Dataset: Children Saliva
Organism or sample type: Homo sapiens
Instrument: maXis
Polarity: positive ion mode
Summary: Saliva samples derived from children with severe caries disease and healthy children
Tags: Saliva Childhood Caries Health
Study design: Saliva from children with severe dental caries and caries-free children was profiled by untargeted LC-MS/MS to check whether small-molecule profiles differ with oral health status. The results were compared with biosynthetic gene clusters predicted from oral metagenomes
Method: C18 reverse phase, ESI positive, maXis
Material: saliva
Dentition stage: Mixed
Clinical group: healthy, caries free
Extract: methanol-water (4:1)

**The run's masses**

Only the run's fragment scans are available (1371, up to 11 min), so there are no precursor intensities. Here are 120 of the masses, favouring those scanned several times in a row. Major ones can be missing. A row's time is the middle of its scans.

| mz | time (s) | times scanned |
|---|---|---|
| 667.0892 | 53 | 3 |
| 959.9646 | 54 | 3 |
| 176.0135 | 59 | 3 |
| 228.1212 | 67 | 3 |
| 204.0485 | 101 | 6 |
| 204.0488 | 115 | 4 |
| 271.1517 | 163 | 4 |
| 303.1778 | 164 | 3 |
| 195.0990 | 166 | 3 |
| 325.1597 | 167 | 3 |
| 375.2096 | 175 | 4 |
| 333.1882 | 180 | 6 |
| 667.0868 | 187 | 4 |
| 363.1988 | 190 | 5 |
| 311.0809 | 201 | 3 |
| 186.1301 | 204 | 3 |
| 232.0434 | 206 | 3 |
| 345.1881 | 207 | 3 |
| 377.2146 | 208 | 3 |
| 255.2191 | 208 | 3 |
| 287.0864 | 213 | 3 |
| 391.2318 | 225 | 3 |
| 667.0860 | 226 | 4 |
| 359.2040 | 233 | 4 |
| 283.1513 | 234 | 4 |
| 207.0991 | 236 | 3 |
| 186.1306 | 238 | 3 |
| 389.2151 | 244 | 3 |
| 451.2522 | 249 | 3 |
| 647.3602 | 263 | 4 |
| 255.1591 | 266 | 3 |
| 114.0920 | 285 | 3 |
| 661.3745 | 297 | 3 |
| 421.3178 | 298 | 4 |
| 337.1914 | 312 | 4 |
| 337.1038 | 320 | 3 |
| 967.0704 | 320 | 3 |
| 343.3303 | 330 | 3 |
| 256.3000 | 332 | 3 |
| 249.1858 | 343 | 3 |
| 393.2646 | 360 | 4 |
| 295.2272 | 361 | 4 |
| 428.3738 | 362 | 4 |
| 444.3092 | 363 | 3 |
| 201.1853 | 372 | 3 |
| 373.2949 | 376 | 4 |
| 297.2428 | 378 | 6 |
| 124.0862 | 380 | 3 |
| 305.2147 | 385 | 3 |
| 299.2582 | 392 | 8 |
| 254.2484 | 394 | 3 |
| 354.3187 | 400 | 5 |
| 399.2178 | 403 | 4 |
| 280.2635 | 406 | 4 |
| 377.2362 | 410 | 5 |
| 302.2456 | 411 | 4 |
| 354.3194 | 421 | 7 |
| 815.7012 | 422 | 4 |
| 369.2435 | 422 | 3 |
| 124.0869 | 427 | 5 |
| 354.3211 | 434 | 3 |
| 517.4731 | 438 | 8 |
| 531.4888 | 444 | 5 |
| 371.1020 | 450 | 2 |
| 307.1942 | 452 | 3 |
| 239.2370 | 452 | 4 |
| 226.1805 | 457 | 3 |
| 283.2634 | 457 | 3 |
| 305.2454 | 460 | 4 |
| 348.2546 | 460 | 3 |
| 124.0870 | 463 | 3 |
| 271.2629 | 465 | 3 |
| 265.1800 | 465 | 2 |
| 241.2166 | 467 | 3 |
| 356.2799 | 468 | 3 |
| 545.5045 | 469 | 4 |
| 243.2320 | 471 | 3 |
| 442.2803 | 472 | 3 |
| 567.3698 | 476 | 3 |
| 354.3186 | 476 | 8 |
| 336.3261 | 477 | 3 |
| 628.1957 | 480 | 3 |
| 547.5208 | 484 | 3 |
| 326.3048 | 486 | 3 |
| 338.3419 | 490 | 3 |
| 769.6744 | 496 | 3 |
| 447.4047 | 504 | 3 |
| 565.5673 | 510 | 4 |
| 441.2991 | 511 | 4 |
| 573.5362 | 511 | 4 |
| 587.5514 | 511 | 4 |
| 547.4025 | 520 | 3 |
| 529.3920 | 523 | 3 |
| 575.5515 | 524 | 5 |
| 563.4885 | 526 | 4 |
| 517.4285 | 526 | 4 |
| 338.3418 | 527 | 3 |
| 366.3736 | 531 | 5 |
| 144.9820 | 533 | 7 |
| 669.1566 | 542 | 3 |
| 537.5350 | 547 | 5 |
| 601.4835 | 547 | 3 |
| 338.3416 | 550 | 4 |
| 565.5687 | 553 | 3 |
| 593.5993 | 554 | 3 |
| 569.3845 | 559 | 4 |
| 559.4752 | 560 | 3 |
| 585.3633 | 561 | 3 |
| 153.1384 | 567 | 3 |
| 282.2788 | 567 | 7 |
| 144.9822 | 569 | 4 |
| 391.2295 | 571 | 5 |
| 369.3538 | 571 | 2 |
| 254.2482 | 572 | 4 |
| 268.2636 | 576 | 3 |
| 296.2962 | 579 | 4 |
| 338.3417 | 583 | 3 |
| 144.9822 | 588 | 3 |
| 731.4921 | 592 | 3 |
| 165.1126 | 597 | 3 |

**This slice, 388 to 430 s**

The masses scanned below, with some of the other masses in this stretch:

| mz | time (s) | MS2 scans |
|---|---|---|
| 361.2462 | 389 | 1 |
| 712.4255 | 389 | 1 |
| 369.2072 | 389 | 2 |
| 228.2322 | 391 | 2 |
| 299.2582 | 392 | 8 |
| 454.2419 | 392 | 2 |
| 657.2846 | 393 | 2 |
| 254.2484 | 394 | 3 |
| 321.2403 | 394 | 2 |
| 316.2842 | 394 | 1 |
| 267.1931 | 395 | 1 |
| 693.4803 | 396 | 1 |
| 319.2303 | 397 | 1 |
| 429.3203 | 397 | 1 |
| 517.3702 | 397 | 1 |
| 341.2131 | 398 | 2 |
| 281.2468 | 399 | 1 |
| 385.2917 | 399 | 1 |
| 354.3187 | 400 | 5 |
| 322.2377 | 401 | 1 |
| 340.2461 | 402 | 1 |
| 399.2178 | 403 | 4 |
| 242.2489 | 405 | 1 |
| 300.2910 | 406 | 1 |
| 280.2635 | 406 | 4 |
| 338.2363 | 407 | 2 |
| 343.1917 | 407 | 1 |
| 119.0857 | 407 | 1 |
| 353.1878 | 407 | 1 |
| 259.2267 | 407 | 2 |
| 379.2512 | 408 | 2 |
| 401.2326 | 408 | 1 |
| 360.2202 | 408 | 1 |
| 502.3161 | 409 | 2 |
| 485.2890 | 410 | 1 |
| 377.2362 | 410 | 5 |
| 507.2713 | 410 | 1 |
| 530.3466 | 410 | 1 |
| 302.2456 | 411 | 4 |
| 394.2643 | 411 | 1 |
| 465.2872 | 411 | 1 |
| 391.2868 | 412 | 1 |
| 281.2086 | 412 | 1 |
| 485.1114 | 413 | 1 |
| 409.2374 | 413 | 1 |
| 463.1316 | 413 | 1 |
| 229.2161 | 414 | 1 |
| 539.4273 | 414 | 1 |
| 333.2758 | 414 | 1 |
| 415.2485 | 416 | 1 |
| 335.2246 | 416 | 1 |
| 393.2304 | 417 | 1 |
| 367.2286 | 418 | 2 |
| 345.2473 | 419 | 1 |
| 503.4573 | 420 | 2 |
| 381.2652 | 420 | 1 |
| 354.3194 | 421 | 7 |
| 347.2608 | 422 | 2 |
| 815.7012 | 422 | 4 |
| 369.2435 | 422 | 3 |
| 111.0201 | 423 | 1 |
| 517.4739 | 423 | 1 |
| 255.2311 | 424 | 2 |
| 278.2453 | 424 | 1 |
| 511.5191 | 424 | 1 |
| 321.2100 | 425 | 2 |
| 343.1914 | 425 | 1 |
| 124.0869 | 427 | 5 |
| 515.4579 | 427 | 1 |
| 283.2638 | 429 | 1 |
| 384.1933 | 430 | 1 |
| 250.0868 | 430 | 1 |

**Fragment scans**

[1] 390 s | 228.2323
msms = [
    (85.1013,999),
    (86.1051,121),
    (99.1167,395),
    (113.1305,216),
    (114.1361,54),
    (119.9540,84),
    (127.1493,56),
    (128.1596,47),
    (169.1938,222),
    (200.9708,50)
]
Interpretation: Composition C14H30NO+; not identified further. A better scan would help confirm this. (p = 0.95).
Peaks:
169.1938: C12H25+ loss of C2H5NO
99.1167: C7H15+ loss of C7H15NO
85.1013: C6H13+ loss of C8H17NO

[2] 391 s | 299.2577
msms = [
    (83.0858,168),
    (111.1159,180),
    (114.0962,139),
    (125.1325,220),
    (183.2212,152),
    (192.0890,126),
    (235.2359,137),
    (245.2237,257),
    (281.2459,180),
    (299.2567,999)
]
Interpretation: Composition C18H35O3+; not identified further.

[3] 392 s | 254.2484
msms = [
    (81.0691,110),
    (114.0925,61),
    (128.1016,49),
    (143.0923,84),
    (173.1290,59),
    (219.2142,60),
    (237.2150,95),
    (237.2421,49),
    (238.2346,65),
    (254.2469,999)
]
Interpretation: C16H32NO+; most likely C16H31NO as [M+H]+. No structure assigned.

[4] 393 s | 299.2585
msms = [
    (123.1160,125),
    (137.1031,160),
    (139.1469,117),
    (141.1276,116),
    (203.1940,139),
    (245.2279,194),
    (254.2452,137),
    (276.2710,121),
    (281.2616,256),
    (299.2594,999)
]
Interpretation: C18H35O3+; most likely C18H34O3 as [M+H]+. No structure assigned.

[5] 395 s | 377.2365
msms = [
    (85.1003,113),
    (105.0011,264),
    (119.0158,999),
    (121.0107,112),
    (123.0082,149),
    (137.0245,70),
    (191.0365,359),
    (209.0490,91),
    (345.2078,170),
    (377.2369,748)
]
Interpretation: Ion formula probably C19H37O5S+. (p = 0.57).
Peaks:
377.2369: C19H37O5S+ precursor
345.2078: C18H33O4S+ loss of CH4O
209.0490: C7H13O5S+ loss of C12H24
191.0365: C7H11O4S+ loss of C12H26O
121.0107: C7H5S+
119.0158: C4H7O2S+
105.0011: C3H5O2S+
85.1003: C6H13+

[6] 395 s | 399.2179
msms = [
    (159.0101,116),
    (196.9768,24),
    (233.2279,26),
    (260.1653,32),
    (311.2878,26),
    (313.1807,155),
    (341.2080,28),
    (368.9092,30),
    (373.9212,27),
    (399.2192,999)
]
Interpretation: Ion formula probably C24H31O5+.

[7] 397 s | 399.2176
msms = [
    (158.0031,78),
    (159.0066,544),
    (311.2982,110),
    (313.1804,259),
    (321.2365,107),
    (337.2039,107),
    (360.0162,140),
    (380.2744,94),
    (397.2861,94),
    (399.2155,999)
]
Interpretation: Ion formula probably C24H31O5+.

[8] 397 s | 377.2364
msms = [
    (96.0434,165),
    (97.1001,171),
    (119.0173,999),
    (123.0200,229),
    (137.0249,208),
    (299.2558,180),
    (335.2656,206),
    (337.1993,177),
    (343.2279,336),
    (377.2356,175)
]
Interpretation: Ion formula probably C19H37O5S+. A better scan would help confirm this.

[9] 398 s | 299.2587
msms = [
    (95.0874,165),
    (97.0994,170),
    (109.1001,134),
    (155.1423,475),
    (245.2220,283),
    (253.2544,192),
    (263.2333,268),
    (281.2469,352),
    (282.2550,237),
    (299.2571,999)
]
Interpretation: Composition C18H35O3+; not identified further.

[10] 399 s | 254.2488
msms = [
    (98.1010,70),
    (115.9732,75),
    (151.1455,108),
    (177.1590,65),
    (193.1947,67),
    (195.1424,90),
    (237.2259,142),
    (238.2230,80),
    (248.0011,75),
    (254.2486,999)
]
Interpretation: Ion formula probably C16H32NO+. A better scan would help confirm this.

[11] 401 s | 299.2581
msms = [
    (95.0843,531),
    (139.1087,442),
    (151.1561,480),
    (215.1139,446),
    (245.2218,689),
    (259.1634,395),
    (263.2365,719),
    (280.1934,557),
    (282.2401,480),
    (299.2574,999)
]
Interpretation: Composition C18H35O3+; not identified further. Much of the strong signal is not assigned to this ion.

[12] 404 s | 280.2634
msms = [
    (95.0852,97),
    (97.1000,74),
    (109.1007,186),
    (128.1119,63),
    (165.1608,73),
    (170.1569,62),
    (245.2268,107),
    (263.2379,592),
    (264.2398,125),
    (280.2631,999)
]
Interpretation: Composition C18H34NO+; not identified further. (p = 0.99). Class: Fatty Acyls.
Peaks:
280.2631: C18H34NO+ precursor
263.2379: C18H31O+ loss of NH3
245.2268: C18H29+ loss of H2O + NH3
109.1007: C8H13+ loss of C10H21NO
97.1000: C7H13+ loss of C11H21NO
95.0852: C7H11+ loss of C11H23NO

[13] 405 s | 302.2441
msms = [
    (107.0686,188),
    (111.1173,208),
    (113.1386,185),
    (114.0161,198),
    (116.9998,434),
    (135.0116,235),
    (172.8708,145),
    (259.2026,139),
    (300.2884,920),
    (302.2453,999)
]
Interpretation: Ion formula probably C18H33NNaO+. Another ion of the same compound would help confirm this. Much of the strong signal is not assigned to this ion.

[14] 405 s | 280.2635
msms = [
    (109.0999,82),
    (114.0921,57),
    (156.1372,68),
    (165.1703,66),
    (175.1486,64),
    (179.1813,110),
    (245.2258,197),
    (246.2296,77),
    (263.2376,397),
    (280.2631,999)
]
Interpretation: Tentatively the lipid FA 18:2 amide (C18H33NO, [M+H]+). (p = 0.56).
Peaks:
280.2631: C18H34NO+ precursor
263.2376: C18H31O+ loss of NH3
245.2258: C18H29+ loss of H2O + NH3
156.1372: C9H18NO+ loss of C9H16
114.0921: C6H12NO+ loss of C12H22

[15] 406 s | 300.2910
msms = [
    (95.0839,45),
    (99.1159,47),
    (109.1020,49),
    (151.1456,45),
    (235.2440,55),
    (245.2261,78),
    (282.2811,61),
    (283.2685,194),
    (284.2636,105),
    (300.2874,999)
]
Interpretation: Composition C18H38NO2+; not identified further.

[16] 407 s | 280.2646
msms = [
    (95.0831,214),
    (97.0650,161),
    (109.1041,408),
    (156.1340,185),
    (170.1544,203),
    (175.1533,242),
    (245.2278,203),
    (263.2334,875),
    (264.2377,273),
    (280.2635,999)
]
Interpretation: Ion formula probably C18H34NO+. Much of the strong signal is not assigned to this ion.

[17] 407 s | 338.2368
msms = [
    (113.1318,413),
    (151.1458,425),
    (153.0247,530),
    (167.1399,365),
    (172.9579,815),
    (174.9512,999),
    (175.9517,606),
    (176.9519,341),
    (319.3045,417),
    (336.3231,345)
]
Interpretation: Ion formula probably C16H36NO4S+. A better scan would help confirm this. Much of the strong signal is not assigned to this ion.

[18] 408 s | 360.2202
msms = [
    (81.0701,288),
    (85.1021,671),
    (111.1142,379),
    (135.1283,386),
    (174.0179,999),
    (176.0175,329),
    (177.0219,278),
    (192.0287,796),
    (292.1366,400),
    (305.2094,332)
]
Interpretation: By mass alone: 85.1021 C6H13+, 81.0701 C6H9+. Formula candidates: C18H34NO4S+, score 0.33. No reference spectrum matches.

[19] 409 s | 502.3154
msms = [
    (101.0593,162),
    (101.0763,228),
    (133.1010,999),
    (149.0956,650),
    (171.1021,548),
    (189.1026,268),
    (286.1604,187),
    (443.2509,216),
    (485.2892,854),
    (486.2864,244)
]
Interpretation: Ion formula probably C29H44NO6+. (p = 0.62).
Peaks:
486.2864: C28H40NO6+ loss of CH4
485.2892: C29H41O6+ loss of NH3
171.1021: C9H15O3+
149.0956: C10H13O+
133.1010: C10H13+
101.0593: C5H9O2+

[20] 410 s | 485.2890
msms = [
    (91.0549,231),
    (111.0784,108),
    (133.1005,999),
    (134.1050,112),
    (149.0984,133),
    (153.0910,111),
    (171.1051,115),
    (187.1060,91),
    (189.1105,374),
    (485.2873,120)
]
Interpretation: [M+H]+ of C29H40O6, probably CCCc1ccc(C2OC(C(O)CO)C3OC(c4ccc(CCC)cc4)OC(CCC)C3O2)cc1. A better scan would help confirm this. (p = 0.82).
Ranked candidates for C29H40O6 [M+H]+:
CCCc1ccc(C2OC(C(O)CO)C3OC(c4ccc(CCC)cc4)OC(CCC)C3O2)cc1, p=82%
something else, p=18%
Peaks:
485.2873: C29H41O6+ precursor
153.0910: C9H13O2+
133.1005: C10H13+
91.0549: C7H7+ benzyl/tropylium

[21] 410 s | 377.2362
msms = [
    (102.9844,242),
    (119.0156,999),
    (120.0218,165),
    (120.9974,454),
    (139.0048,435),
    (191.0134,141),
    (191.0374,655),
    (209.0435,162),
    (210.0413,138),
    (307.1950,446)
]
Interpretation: C19H37O5S+; most likely C19H36O5S as [M+H]+. No structure assigned. (p = 0.71).
Peaks:
307.1950: C15H31O4S+ loss of C4H6O
191.0374: C7H11O4S+ loss of C12H26O
139.0048: C3H7O4S+
119.0156: C4H7O2S+
102.9844: C3H3O2S+

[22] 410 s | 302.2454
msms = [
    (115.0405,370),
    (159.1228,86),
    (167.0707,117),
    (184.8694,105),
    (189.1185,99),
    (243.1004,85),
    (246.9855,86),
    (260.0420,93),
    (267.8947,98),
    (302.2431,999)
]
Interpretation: Comes out with scan 14, and together they fit one molecule, C18H33NO, as [M+H]+ there and [M+Na]+ here. That would make the ion C18H33NNaO+.

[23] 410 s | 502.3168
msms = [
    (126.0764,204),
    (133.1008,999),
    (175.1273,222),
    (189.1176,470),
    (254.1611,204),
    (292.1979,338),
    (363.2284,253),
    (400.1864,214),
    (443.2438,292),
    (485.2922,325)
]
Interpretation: Appears at about the same time as scan 20, and together they fit one molecule, C29H40O6, as [M+H]+ there and [M+NH4]+ here. So this ion is probably C29H44NO6+.

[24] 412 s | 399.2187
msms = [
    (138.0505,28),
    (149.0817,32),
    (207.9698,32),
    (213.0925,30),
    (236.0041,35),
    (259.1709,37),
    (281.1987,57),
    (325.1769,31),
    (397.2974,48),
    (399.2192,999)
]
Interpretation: Ion formula probably C19H36NaO5S+. Another ion of the same compound would help confirm this.

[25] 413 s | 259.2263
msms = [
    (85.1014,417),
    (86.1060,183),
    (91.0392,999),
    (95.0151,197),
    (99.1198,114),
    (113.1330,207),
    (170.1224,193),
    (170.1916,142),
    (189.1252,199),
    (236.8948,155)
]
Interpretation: C15H31O3+; most likely C15H30O3 as [M+H]+. No structure assigned. (p = 0.95).
Ranked candidates for C15H30O3 [M+H]+:
dodecyl 2-hydroxypropanoate, CCCCCCCCCCCCOC(=O)C(C)O, p=46%
something else, p=54%
Peaks:
113.1330: C8H17+ loss of C7H14O3
91.0392: C3H7O3+ loss of C12H24
85.1014: C6H13+ loss of C9H18O3

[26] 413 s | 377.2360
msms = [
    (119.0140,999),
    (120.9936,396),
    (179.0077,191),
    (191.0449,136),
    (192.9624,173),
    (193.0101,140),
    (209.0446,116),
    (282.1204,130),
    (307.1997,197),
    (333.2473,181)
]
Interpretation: Ion formula probably C19H37O5S+. A better scan would help confirm this.

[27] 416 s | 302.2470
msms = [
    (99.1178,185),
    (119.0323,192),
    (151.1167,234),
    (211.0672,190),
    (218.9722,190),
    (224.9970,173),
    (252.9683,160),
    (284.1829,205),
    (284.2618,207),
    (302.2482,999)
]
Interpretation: Elutes with scan 14, and the two masses fit one molecule, C18H33NO, as [M+H]+ there and [M+Na]+ here. Without that clue: Ion formula probably C20H32NO+. A better scan would help confirm this. Much of the strong signal is not assigned to this ion.

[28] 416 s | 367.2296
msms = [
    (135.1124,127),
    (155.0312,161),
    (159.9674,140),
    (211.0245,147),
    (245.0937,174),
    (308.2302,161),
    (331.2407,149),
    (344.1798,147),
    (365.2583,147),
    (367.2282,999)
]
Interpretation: Ion formula probably C24H31O3+. A better scan would help confirm this. Much of the strong signal is not assigned to this ion.

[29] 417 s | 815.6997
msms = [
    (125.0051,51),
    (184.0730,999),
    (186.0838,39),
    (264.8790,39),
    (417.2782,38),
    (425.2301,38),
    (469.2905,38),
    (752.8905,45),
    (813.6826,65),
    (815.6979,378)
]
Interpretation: Lipid: SM 42:1;O2 (C47H95N2O6P, [M+H]+).
Peaks:
815.6979: C47H96N2O6P+ precursor
184.0730: C5H15NO4P+

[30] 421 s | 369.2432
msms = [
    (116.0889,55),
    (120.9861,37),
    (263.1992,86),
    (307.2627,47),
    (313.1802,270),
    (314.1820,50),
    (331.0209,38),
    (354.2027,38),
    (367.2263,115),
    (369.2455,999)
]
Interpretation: Composition C19H38NaO3S+; not identified further. Another ion of the same compound would help confirm this.

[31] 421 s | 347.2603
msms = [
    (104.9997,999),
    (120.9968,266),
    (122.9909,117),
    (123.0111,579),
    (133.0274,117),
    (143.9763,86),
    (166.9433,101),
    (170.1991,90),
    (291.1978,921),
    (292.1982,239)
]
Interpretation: C19H39O3S+; most likely C19H38O3S as [M+H]+. No structure assigned. (p = 0.88).
Peaks:
291.1978: C15H31O3S+ loss of C4H8
123.0111: C3H7O3S+
104.9997: C3H5O2S+

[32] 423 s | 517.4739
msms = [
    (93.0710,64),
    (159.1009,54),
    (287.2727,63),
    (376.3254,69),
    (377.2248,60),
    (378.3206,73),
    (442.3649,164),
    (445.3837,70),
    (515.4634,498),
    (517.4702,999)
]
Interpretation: No confident formula. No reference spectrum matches.

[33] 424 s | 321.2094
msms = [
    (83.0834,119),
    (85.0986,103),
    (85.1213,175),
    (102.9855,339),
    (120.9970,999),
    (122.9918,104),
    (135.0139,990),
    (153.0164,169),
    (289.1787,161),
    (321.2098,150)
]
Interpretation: Composition C16H33O4S+; not identified further. A better scan would help confirm this. Much of the strong signal is not assigned to this ion.

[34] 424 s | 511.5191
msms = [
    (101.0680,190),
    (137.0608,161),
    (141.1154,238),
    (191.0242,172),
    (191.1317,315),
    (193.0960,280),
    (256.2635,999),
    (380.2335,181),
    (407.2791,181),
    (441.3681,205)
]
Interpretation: The ion at 256.2635 would be the monomer if this is a proton-bound dimer. Formula candidates: C32H67N2O2+, score 0.27. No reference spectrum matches.

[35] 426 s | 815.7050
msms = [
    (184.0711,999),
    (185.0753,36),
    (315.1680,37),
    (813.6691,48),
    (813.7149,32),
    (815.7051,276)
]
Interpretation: Composition C47H96N2O6P+; not identified further. A better scan would help confirm this. Much of the strong signal is not assigned to this ion.

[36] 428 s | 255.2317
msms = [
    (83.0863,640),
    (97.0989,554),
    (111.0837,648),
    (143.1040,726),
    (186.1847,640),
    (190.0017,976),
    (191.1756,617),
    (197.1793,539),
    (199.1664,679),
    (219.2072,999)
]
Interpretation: Ion formula probably C16H31O2+. A better scan would help confirm this. Much of the strong signal is not assigned to this ion.

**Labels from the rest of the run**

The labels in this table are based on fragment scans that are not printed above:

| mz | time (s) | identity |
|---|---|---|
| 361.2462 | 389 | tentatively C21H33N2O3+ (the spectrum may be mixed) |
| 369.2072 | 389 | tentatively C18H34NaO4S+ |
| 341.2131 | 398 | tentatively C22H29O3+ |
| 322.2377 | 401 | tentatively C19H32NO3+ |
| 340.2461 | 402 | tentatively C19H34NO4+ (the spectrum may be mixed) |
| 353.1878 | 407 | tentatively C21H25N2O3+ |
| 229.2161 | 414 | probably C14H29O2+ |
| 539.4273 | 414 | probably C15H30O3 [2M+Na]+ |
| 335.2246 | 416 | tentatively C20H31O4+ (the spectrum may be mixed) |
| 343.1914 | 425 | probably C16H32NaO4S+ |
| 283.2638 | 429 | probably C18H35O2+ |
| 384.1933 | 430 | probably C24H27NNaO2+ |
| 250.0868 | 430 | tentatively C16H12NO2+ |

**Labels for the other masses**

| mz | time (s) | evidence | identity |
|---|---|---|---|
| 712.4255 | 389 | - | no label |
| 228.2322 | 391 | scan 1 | probably C14H30NO+ |
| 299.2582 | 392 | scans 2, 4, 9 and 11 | probably C18H34O3 [M+H]+ |
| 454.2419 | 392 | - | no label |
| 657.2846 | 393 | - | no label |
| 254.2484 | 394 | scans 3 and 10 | probably C16H31NO [M+H]+ |
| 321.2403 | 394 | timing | probably [M+Na]+ of the molecule that gives 299.2582 (C18H34O3) |
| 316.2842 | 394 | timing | probably [M+NH4]+ of the molecule that gives 299.2582 (C18H34O3) |
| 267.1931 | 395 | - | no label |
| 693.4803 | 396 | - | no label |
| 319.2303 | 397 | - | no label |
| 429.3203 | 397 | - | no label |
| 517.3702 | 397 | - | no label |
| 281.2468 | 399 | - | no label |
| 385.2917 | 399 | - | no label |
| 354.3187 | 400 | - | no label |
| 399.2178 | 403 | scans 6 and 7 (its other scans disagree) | tentatively C24H31O5+ |
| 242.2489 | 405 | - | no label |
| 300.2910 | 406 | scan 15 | probably C18H38NO2+ |
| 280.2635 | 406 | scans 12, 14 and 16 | tentatively FA 18:2 amide, C18H33NO [M+H]+ |
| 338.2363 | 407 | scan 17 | tentatively C16H36NO4S+ (the spectrum may be mixed) |
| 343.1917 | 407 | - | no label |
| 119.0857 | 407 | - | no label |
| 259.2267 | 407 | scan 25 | probably C15H30O3 [M+H]+ |
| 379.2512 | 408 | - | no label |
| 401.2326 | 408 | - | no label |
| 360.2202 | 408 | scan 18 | no label |
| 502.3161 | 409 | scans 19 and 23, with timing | probably [M+NH4]+ of the molecule that gives 485.2890 (C29H40O6) |
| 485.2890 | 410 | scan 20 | likely CCCc1ccc(C2OC(C(O)CO)C3OC(c4ccc(CCC)cc4)OC(CCC)C3O2)cc1, C29H40O6 [M+H]+ |
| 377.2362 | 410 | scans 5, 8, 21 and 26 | probably C19H36O5S [M+H]+ |
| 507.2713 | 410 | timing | probably [M+Na]+ of the molecule that gives 485.2890 (C29H40O6) |
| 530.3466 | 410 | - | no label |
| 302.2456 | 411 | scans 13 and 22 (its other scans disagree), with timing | probably [M+Na]+ of the molecule that gives 280.2635 (tentatively FA 18:2 amide) |
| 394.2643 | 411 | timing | probably [M+NH4]+ of the molecule that gives 377.2362 (C19H36O5S) |
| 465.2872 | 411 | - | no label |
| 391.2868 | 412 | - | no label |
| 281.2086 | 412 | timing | probably [M+Na]+ of the molecule that gives 259.2267 (C15H30O3) |
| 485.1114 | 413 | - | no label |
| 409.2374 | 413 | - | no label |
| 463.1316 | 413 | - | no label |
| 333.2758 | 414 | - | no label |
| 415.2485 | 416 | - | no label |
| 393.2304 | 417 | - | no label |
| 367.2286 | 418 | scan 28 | tentatively C24H31O3+ (the spectrum may be mixed) |
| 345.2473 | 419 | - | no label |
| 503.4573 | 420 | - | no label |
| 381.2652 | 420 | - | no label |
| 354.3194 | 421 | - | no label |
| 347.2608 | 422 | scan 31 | probably C19H38O3S [M+H]+ |
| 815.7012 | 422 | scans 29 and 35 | SM 42:1;O2, C47H95N2O6P [M+H]+ |
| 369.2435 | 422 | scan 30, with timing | probably [M+Na]+ of the molecule that gives 347.2608 (C19H38O3S) |
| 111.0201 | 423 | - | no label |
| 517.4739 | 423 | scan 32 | no label |
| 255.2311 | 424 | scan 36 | tentatively C16H31O2+ (the spectrum may be mixed) |
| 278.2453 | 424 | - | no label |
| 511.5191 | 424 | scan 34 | no label |
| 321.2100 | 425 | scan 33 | probably C16H33O4S+ (the spectrum may be mixed) |
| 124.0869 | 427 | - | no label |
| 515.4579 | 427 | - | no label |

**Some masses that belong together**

- At 392 s, 3 masses probably come from one molecule, C18H34O3: 299.2582 [M+H]+, 321.2403 [M+Na]+ and 316.2842 [M+NH4]+.
- At 406 s, 2 masses probably come from one molecule, tentatively FA 18:2 amide (C18H33NO): 280.2635 [M+H]+ and 302.2456 [M+Na]+.
- At 407 s, 2 masses probably come from one molecule, C15H30O3: 259.2267 [M+H]+ and 281.2086 [M+Na]+.
- At 410 s, 3 masses probably come from one molecule, likely CCCc1ccc(C2OC(C(O)CO)C3OC(c4ccc(CCC)cc4)OC(CCC)C3O2)cc1 (C29H40O6): 485.2890 [M+H]+, 507.2713 [M+Na]+ and 502.3161 [M+NH4]+.
- At 410 s, 2 masses probably come from one molecule, C19H36O5S: 377.2362 [M+H]+ and 394.2643 [M+NH4]+.
- At 422 s, 2 masses probably come from one molecule, C19H38O3S: 347.2608 [M+H]+ and 369.2435 [M+Na]+.